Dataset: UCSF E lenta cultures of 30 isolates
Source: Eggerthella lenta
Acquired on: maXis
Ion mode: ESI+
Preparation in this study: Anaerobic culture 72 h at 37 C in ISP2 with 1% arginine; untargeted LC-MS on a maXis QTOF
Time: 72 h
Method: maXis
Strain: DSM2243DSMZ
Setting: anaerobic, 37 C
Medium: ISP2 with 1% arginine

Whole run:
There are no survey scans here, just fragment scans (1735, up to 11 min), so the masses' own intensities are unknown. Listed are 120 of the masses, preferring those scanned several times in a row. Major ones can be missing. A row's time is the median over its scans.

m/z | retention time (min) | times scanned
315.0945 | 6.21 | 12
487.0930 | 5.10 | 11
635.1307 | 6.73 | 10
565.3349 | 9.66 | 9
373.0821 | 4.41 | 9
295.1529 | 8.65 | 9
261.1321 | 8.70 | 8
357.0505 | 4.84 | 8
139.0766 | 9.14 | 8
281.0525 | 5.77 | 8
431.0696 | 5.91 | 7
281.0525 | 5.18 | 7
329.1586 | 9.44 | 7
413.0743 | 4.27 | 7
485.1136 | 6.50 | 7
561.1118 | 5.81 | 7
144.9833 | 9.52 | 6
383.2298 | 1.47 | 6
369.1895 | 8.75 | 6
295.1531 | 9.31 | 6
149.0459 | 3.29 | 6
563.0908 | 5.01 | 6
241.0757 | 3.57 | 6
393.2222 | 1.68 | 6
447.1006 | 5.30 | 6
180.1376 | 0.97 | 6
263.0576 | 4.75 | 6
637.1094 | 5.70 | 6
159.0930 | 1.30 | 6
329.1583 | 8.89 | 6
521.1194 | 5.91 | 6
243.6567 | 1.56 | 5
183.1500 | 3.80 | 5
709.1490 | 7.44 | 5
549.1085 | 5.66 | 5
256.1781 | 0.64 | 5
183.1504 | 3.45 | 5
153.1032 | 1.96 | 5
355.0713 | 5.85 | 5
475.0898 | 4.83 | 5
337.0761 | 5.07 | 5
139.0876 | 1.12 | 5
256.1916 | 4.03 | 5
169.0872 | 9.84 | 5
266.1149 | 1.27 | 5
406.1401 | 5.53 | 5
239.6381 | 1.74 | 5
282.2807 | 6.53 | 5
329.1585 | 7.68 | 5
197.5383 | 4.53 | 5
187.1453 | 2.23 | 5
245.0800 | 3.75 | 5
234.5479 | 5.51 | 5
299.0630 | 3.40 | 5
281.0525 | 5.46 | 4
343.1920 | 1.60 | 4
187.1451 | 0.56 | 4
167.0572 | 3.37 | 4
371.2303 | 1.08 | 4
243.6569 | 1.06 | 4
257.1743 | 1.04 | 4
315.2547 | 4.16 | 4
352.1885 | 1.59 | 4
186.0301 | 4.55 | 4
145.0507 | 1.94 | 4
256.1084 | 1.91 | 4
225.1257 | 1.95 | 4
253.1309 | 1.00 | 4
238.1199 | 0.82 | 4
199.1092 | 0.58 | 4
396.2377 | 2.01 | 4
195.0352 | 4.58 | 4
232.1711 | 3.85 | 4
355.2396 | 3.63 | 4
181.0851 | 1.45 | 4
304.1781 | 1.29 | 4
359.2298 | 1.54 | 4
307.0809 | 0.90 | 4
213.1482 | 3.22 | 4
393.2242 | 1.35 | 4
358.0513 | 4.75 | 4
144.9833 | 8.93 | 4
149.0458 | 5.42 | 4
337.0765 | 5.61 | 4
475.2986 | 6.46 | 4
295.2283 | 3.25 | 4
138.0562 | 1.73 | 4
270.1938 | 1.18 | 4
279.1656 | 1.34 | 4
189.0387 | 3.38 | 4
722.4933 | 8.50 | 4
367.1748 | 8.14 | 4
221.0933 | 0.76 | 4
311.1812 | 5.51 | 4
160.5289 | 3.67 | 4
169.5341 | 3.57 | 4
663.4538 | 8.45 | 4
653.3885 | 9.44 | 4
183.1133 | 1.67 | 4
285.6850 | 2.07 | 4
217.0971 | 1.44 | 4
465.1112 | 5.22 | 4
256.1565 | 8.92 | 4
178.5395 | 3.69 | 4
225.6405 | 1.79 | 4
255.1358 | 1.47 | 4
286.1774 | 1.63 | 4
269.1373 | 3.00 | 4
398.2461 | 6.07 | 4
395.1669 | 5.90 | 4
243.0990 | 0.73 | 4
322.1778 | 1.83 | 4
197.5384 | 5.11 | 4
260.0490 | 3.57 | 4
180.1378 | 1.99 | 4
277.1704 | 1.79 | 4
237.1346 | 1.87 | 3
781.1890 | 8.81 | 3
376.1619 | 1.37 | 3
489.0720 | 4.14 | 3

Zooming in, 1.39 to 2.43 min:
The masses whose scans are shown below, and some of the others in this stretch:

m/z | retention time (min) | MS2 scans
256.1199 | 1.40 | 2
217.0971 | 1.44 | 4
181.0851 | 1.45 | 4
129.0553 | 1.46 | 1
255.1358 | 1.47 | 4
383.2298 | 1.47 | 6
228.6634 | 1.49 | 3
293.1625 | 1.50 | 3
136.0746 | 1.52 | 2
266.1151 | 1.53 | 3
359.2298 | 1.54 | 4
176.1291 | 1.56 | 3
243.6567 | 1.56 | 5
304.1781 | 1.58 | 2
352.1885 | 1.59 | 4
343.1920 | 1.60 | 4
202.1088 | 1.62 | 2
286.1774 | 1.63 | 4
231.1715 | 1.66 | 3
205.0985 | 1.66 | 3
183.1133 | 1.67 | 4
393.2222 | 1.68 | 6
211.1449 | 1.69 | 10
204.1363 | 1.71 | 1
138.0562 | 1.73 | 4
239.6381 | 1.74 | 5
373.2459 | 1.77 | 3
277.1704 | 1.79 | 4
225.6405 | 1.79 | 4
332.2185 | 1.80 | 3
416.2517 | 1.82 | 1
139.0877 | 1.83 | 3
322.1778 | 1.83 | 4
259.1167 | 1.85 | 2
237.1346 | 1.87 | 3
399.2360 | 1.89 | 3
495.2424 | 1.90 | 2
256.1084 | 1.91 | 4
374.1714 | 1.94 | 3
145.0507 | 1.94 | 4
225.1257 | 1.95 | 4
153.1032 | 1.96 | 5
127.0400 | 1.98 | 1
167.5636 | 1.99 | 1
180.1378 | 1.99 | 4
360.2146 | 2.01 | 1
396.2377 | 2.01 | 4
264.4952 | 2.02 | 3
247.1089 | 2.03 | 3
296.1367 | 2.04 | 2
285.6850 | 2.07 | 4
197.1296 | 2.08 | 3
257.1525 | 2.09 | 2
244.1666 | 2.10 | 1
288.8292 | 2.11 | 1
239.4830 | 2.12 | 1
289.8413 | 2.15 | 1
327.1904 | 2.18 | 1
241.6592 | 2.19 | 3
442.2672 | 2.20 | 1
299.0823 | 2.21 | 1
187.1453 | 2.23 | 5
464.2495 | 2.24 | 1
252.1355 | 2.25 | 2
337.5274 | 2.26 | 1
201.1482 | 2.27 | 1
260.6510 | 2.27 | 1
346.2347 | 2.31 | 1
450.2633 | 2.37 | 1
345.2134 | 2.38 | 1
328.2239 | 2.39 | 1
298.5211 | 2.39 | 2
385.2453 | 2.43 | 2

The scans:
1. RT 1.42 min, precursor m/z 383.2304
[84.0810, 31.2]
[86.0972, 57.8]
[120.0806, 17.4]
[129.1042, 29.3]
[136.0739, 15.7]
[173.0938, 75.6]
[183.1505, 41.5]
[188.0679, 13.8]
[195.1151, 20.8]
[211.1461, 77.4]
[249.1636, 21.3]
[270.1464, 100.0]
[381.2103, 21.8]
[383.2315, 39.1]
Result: Best ion formula, uncertain: C18H31N4O5+. This scan alone may not settle the call.
Fragment ions: 84.0810: C5H10N+; 86.0972: C5H12N+; 120.0806: C8H10N+; 183.1505: C10H19N2O+; 188.0679: C6H10N3O4+ (C12H21NO lost); 270.1464: C12H20N3O4+ (C6H11NO lost); 383.2315: precursor

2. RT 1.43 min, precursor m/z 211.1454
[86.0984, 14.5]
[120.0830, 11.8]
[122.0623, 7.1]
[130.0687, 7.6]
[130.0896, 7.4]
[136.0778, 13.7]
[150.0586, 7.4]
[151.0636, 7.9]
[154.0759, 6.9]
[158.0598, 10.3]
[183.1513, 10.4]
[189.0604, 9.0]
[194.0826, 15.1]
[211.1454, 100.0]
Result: Best ion formula, uncertain: C11H19N2O2+. This scan alone may not settle the call.

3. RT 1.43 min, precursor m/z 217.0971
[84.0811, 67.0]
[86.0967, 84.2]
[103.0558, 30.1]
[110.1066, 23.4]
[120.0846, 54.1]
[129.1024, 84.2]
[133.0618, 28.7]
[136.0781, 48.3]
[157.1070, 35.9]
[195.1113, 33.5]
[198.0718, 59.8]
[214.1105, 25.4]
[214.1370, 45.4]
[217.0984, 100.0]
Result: Best ion formula, uncertain: C12H13N2O2+. This ion alone may not settle the call. Some main peaks are unassigned, so the spectrum may be mixed.

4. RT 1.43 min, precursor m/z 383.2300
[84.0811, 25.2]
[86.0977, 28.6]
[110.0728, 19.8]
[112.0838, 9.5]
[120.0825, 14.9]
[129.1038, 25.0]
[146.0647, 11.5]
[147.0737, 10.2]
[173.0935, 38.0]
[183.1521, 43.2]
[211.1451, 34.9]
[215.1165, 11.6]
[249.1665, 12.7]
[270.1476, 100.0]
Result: Best ion formula, uncertain: C18H31N4O5+.
Fragment ions: 84.0811: C5H10N+; 211.1451: C11H19N2O2+ (C7H12N2O3 lost)
Structure candidates for C18H30N4O5 [M+H]+, most likely first: CCC(C)C(N)C(=O)N1CCCC1C(=O)N1CCCC1C(=O)NCC(=O)O (in silico), p=0.04; CCC(C)C(N)C(=O)N1CCCC1C(=O)NCC(=O)N1CCCC1C(=O)O (in silico), p=0.03; CC(C)CC(N)C(=O)N1CCCC1C(=O)N1CCCC1C(=O)NCC(=O)O (in silico), p=0.03; other, p=0.90

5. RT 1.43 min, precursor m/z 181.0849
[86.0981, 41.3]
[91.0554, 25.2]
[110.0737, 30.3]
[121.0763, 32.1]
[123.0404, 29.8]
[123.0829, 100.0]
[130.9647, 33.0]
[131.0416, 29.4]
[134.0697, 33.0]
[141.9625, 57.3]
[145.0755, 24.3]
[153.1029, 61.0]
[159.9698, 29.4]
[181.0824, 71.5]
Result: Reads as inorganic or metal-containing ion. This scan alone may not settle the call.

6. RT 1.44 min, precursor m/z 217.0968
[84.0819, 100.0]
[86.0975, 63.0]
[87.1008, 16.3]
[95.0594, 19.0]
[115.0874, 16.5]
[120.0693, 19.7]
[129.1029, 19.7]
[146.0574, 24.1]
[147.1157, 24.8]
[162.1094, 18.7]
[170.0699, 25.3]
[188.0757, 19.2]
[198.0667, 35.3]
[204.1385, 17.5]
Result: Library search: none. Formula: undetermined. Low-mass fragments fit 129.1029 C6H13N2O+, 115.0874 C5H11N2O+, 86.0975 C5H12N+, 84.0819 C5H10N+. Commonly read as 86.0975 (leucine or isoleucine immonium), 84.0819 (lysine or pipecolate immonium), though other structures fit.

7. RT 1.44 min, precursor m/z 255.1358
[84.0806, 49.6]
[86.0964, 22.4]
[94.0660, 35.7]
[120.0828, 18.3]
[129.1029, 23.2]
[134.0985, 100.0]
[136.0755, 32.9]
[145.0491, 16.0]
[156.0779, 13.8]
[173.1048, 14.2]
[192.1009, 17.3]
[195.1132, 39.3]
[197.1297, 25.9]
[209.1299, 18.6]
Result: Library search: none. Formula: undetermined. Neutral losses: CH2O2 to 209.1299. Low-mass fragments fit 129.1029 C6H13N2O+, 94.0660 C6H8N+, 86.0964 C5H12N+, 84.0806 C5H10N+. Commonly read as 86.0964 (leucine or isoleucine immonium), 84.0806 (lysine or pipecolate immonium), though other structures fit.

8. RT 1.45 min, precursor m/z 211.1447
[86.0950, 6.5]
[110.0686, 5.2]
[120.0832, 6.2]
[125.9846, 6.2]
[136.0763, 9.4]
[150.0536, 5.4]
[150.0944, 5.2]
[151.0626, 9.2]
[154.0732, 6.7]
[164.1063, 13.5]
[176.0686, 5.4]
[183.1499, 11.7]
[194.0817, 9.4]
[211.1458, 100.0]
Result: Best ion formula, uncertain: C11H19N2O2+.

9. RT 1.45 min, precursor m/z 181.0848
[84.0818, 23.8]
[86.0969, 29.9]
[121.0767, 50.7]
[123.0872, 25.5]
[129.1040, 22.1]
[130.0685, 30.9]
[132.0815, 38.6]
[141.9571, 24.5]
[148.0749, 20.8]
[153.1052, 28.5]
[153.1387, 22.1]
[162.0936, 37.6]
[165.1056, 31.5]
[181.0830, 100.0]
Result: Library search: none. Formula: undetermined.

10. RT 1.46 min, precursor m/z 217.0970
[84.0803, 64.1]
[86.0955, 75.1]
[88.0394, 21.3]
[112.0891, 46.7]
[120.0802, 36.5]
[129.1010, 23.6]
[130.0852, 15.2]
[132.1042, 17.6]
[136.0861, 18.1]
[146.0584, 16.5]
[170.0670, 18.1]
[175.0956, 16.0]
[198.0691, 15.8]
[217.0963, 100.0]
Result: Best ion formula, uncertain: C12H13N2O2+. This ion alone may not settle the call.

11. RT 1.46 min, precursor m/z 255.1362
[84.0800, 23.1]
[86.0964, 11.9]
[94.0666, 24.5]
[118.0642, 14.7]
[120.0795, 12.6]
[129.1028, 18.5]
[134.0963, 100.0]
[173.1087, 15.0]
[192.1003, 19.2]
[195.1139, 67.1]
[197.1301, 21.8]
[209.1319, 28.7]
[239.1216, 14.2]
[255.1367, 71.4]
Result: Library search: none. Formula: undetermined. Neutral losses: C2H4O2 to 195.1139. Low-mass fragments fit 134.0963 C9H12N+, 129.1028 C6H13N2O+, 86.0964 C5H12N+, 84.0800 C5H10N+. Commonly read as 84.0800 (lysine or pipecolate immonium), though other structures fit.

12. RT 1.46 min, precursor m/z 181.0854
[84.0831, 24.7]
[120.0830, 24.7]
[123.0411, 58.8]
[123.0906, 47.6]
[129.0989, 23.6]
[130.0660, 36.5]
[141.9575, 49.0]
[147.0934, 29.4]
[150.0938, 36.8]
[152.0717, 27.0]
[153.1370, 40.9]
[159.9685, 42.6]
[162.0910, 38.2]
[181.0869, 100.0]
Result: Best ion formula, uncertain: C10H13O3+. This scan alone may not settle the call. Some main peaks are unassigned, so the spectrum may be mixed.

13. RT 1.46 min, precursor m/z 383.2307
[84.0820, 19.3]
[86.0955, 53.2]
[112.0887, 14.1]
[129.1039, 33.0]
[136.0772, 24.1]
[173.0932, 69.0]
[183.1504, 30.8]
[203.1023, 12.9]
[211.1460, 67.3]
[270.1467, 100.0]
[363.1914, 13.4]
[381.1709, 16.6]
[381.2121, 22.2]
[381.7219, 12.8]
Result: Best ion formula, uncertain: C18H31N4O5+. This scan alone may not settle the call.
Fragment ions: 173.0932: C7H13N2O3+; 183.1504: C10H19N2O+; 203.1023: C8H15N2O4+ (C10H16N2O lost)

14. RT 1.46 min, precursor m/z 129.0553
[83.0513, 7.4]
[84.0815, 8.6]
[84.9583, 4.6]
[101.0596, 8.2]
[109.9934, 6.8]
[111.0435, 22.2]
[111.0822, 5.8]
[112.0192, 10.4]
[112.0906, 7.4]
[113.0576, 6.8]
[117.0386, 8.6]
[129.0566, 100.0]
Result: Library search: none. Formula: undetermined. Neutral losses: H2O to 111.0435, CO to 101.0596.

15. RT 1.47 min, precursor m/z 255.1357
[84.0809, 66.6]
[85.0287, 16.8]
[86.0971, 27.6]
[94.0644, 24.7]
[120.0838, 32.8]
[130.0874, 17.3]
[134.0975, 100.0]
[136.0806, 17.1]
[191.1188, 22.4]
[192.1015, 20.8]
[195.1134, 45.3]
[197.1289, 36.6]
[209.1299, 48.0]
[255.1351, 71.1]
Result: Best ion formula, uncertain: C12H19N2O4+. This scan alone may not settle the call.
Fragment ions: 84.0809: C5H10N+ (C7H9NO4 lost); 85.0287: C4H5O2+ (C8H14N2O2 lost); 86.0971: C5H12N+ (C7H7NO4 lost); 94.0644: C6H8N+ (C6H11NO4 lost); 130.0874: C6H12NO2+ (C6H7NO2 lost); 134.0975: C9H12N+ (C3H7NO4 lost); 191.1188: C11H15N2O+ (CH2O2 + H2O lost); 192.1015: C11H14NO2+ (CH5NO2 lost); 195.1134: C10H15N2O2+ (C2H4O2 lost); 197.1289: C10H17N2O2+ (C2H2O2 lost); 209.1299: C11H17N2O2+ (CH2O2 lost); 255.1351: precursor

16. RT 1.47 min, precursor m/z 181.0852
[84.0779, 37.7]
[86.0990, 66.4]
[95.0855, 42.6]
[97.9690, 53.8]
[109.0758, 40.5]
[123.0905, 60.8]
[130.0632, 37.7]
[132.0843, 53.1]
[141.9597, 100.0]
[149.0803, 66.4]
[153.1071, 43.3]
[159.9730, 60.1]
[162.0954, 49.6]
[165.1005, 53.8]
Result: Best ion formula, uncertain: C10H13O3+. This scan alone may not settle the call. Some main peaks are unassigned, so the spectrum may be mixed.

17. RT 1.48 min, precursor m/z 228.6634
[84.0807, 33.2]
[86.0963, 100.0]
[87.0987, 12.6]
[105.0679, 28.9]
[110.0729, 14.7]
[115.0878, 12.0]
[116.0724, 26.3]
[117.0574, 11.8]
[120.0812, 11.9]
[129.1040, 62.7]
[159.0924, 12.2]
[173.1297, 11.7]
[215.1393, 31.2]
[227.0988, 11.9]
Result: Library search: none. Formula: undetermined.

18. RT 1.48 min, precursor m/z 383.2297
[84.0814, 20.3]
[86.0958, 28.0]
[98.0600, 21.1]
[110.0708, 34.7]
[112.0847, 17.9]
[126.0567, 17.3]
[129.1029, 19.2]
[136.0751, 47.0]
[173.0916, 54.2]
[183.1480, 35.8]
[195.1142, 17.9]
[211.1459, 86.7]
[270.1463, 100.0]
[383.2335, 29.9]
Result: Best ion formula, uncertain: C18H31N4O5+.
Fragment ions: 84.0814: C5H10N+; 86.0958: C5H12N+; 98.0600: C5H8NO+; 110.0708: C5H8N3+; 129.1029: C6H13N2O+; 136.0751: C8H10NO+; 173.0916: C7H13N2O3+; 195.1142: C10H15N2O2+ (C8H16N2O3 lost); 270.1463: C12H20N3O4+ (C6H11NO lost); 383.2335: precursor
Structure candidates for C18H30N4O5 [M+H]+, most likely first: CCC(C)C(N)C(=O)N1CCCC1C(=O)N1CCCC1C(=O)NCC(=O)O (in silico), p=0.05; CC(C)CC(N)C(=O)N1CCCC1C(=O)N1CCCC1C(=O)NCC(=O)O (in silico), p=0.03; CCC(C)C(N)C(=O)N1CCCC1C(=O)NCC(=O)N1CCCC1C(=O)O (in silico), p=0.03; other, p=0.89

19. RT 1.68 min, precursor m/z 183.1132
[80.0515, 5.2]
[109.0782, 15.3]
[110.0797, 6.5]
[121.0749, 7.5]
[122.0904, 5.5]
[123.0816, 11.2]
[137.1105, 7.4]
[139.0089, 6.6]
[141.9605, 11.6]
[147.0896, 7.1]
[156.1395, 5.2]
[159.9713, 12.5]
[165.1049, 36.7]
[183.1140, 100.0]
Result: Best ion formula, uncertain: C9H15N2O2+.

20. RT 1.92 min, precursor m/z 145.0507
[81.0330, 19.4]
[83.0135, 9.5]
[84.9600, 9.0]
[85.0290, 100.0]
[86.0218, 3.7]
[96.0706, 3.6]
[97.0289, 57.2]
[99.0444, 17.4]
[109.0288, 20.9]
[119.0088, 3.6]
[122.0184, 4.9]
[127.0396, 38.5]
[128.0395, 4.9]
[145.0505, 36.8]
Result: Ion formula C6H9O4+; adduct and structure open.
Fragment ions: 81.0330: C5H5O+ (CH2O2 + H2O lost); 83.0135: C4H3O2+ (C2H6O2 lost); 85.0290: C4H5O2+ (C2H4O2 lost); 97.0289: C5H5O2+ (CH4O2 lost); 99.0444: C5H7O2+ (CH2O2 lost); 109.0288: C6H5O2+ (2 H2O lost); 127.0396: C6H7O3+ (H2O lost); 145.0505: precursor

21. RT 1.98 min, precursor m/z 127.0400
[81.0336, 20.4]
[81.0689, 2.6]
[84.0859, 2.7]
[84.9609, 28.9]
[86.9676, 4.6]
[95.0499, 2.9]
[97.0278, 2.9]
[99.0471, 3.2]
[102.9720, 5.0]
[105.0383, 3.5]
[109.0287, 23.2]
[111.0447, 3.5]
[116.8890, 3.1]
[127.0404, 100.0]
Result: Ion formula C6H7O3+; adduct and structure open.

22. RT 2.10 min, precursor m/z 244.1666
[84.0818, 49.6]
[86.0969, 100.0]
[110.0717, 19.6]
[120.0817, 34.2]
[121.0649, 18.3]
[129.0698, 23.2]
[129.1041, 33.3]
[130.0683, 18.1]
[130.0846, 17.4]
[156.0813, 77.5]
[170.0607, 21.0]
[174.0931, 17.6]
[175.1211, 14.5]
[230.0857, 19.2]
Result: Best ion formula, uncertain: C11H22N3O3+. Class: Carboxylic acids and derivatives.
Fragment ions: 84.0818: C5H10N+ (C6H12N2O3 lost); 86.0969: C5H12N+ (C6H10N2O3 lost); 110.0717: C5H8N3+ (C6H14O3 lost); 120.0817: C8H10N+; 121.0649: C8H9O+; 129.0698: C10H9+

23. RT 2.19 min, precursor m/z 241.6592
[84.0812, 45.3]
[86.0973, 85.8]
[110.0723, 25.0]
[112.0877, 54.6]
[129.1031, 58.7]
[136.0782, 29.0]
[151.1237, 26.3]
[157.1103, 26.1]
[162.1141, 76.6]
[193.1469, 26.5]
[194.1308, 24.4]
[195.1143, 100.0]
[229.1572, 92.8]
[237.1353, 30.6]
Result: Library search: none. Formula: undetermined.

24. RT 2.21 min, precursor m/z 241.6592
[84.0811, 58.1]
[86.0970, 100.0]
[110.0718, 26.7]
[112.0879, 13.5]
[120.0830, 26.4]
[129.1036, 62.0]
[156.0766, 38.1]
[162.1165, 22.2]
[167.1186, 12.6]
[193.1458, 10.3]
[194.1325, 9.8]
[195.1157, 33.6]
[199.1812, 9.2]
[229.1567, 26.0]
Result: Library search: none. Formula: undetermined.

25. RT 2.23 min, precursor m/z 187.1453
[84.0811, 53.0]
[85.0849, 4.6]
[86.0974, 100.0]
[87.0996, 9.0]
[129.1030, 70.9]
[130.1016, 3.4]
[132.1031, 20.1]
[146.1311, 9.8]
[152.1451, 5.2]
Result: Ion C9H19N2O2+, likely [M+H]+ of C9H18N2O2; structure open.
Fragment ions: 84.0811: C5H10N+ (C4H9NO2 lost); 86.0974: C5H12N+ (C4H7NO2 lost); 129.1030: C6H13N2O+ (C3H6O lost); 132.1031: C6H14NO2+ (C3H5N lost)

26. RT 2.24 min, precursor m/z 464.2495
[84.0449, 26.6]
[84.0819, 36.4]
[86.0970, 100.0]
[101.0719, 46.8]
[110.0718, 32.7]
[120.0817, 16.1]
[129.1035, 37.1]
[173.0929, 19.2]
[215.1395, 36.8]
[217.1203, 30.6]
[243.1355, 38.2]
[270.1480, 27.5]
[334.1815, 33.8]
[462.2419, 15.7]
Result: Ion C20H35N5NaO6+, likely [M+Na]+ of C20H35N5O6; structure open. This ion alone may not settle the call.
Fragment ions: 84.0449: C4H6NO+; 84.0819: C5H10N+; 86.0970: C5H12N+; 101.0719: C4H9N2O+; 110.0718: C5H8N3+; 120.0817: C8H10N+; 129.1035: C6H13N2O+; 215.1395: C10H19N2O3+; 217.1203: C12H18NaO2+

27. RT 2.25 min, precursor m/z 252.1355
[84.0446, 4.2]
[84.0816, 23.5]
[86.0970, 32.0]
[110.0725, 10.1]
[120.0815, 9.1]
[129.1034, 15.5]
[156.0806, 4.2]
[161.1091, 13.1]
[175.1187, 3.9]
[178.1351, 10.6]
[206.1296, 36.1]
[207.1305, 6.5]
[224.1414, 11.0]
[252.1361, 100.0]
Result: Ion C12H18N3O3+, likely [M+H]+ of C12H17N3O3; structure open. Class: Carboxylic acids and derivatives.
Fragment ions: 84.0446: C4H6NO+ (C8H12N2O2 lost); 84.0816: C5H10N+ (C7H8N2O3 lost); 86.0970: C5H12N+ (C7H6N2O3 lost); 120.0815: C8H10N+ (C4H8N2O3 lost); 129.1034: C6H13N2O+ (C6H5NO2 lost); 156.0806: C11H10N+; 178.1351: C10H16N3+ (C2H2O3 lost); 206.1296: C11H16N3O+ (CH2O2 lost); 252.1361: precursor

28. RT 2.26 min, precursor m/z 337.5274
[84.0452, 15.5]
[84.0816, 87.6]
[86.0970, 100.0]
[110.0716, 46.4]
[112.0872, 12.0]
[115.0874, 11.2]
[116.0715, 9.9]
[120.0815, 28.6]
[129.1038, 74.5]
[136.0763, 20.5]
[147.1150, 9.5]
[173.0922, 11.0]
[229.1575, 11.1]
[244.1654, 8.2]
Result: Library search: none. Formula: undetermined. Low-mass fragments fit 136.0763 C8H10NO+, 120.0815 C8H10N+, 116.0715 C5H10NO2+, 115.0874 C5H11N2O+, 86.0970 C5H12N+, 84.0816 C5H10N+, 84.0452 C4H6NO+. Commonly read as 136.0763 (tyrosine immonium), 120.0815 (phenylalanine immonium), 86.0970 (leucine or isoleucine immonium), though other structures fit.

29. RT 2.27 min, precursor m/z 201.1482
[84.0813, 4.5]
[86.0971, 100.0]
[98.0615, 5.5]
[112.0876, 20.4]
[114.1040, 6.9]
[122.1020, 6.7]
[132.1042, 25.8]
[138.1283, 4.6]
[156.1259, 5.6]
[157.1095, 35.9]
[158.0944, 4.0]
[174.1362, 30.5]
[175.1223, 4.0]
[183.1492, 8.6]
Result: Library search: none. Formula: undetermined. Neutral losses: HCN to 174.1362.

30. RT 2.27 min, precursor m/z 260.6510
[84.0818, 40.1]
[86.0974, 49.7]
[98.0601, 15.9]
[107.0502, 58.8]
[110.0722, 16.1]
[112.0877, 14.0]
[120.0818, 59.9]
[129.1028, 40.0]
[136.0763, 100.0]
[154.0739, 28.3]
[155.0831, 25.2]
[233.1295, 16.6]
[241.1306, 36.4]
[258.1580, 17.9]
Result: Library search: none. Formula: undetermined.

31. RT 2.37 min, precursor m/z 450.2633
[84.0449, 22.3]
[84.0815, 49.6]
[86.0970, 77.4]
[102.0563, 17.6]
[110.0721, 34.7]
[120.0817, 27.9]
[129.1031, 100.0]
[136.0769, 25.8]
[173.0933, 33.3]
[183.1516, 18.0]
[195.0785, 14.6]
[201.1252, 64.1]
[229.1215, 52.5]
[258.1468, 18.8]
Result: Best ion formula, uncertain: C28H36NO4+. This spectrum alone may not be enough to confirm it.

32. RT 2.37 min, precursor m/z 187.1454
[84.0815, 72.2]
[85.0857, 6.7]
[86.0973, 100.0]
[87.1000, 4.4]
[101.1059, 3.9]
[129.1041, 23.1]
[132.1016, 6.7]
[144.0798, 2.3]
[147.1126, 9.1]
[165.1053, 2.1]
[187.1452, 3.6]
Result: Ion C9H19N2O2+, likely [M+H]+ of C9H18N2O2; structure open. Class: Carboxylic acids and derivatives.
Fragment ions: 84.0815: C5H10N+ (C4H9NO2 lost); 86.0973: C5H12N+ (C4H7NO2 lost); 132.1016: C6H14NO2+ (C3H5N lost); 147.1126: C6H15N2O2+ (C3H4 lost); 187.1452: precursor

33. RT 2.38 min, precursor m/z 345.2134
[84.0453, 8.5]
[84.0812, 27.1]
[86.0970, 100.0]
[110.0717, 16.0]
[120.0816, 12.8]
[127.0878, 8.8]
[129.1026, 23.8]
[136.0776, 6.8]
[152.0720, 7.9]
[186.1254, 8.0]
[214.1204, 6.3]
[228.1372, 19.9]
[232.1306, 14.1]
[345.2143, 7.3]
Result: Ion C15H29N4O5+, likely [M+H]+ of C15H28N4O5; structure open.
Fragment ions: 84.0453: C4H6NO+; 84.0812: C5H10N+; 86.0970: C5H12N+; 110.0717: C5H8N3+; 120.0816: C8H10N+; 127.0878: C6H11N2O+; 129.1026: C6H13N2O+; 232.1306: C9H18N3O4+ (C6H11NO lost); 345.2143: precursor

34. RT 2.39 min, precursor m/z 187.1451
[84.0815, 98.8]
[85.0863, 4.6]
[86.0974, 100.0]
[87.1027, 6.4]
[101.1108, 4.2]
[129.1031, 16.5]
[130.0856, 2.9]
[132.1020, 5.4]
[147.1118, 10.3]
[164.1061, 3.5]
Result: Ion C9H19N2O2+, likely [M+H]+ of C9H18N2O2; structure open. Class: Carboxylic acids and derivatives.
Fragment ions: 84.0815: C5H10N+ (C4H9NO2 lost); 86.0974: C5H12N+ (C4H7NO2 lost); 129.1031: C6H13N2O+ (C3H6O lost); 132.1020: C6H14NO2+ (C3H5N lost)

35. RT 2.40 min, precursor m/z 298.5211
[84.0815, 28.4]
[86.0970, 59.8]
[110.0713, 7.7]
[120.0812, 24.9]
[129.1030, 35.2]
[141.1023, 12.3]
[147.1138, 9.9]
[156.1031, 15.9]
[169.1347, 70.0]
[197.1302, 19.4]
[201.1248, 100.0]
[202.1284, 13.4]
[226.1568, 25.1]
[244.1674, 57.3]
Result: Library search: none. Formula: undetermined. Low-mass fragments fit 86.0970 C5H12N+, 84.0815 C5H10N+. Commonly read as 86.0970 (leucine or isoleucine immonium), 84.0815 (lysine or pipecolate immonium), though other structures fit.

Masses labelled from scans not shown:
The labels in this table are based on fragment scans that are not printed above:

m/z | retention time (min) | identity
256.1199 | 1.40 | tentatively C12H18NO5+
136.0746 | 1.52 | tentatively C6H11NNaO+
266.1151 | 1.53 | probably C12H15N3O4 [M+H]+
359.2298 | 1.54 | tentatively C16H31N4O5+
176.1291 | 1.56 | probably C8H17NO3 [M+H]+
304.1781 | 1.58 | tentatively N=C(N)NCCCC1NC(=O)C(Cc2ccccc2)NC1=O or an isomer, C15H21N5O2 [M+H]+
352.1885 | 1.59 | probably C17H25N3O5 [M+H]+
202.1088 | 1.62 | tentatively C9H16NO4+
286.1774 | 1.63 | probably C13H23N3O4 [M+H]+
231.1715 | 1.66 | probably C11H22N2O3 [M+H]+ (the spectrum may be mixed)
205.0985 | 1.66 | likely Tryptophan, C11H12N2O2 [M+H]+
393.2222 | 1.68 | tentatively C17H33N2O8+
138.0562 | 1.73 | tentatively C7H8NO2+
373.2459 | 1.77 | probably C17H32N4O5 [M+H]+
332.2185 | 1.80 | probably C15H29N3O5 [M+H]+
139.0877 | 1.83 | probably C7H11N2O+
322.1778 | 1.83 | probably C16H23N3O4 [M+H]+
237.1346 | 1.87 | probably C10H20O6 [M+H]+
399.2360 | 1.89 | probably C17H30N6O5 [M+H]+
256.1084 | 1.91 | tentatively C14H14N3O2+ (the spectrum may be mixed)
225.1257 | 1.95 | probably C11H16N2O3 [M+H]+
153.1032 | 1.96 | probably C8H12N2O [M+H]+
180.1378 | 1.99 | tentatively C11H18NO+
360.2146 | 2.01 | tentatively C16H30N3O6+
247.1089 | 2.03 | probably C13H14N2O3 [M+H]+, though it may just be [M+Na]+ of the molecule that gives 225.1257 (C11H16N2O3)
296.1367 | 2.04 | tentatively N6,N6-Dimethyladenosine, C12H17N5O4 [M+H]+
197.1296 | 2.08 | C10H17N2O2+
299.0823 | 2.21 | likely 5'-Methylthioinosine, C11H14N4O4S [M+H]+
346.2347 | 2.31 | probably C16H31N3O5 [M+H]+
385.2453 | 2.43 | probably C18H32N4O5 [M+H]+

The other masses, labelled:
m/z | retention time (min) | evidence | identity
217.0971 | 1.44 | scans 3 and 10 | tentatively C12H13N2O2+ (the spectrum may be mixed)
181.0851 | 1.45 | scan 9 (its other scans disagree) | not assigned
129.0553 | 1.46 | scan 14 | not assigned
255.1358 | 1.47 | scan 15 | tentatively C12H19N2O4+
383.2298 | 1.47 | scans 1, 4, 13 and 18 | tentatively C18H31N4O5+
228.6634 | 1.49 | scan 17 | not assigned
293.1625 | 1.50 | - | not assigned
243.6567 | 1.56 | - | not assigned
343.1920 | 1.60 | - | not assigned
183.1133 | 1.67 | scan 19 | tentatively C9H15N2O2+
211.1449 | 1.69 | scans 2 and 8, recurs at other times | tentatively C11H19N2O2+ (perhaps background, or a peak's tail)
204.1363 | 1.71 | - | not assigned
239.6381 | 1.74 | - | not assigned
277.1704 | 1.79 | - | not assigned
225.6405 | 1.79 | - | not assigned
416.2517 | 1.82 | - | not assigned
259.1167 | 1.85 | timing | probably [M+Na]+ of the molecule that gives 237.1346 (C10H20O6)
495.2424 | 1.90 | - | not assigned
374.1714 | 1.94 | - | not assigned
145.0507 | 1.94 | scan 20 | C6H9O4+
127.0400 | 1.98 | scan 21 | probably C6H7O3+
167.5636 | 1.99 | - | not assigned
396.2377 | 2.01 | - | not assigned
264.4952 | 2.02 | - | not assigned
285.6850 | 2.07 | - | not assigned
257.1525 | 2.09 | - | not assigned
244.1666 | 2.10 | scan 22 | tentatively C11H22N3O3+
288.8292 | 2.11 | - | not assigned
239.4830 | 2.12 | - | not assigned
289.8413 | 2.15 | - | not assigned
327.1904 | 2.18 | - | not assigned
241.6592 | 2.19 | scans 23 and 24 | not assigned
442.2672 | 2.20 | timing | probably [M+H]+ of the molecule that gives 464.2495 (C20H35N5O6)
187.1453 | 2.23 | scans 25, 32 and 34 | probably C9H18N2O2 [M+H]+
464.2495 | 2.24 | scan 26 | probably C20H35N5O6 [M+Na]+
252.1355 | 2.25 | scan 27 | probably C12H17N3O3 [M+H]+
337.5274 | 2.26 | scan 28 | not assigned
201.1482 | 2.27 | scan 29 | not assigned
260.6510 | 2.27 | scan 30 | not assigned
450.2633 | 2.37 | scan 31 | tentatively C28H36NO4+
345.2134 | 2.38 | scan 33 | probably C15H28N4O5 [M+H]+
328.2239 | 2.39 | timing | probably [M+H-H2O]+ of the molecule that gives 346.2347 (C16H31N3O5)
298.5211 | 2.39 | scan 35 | not assigned

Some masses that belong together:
- At 1.87 min, 2 masses probably come from one molecule, C10H20O6: 237.1346 [M+H]+ and 259.1167 [M+Na]+.
- At 2.24 min, 2 masses probably come from one molecule, C20H35N5O6: 464.2495 [M+Na]+ and 442.2672 [M+H]+.
- At 2.31 min, 2 masses probably come from one molecule, C16H31N3O5: 346.2347 [M+H]+ and 328.2239 [M+H-H2O]+.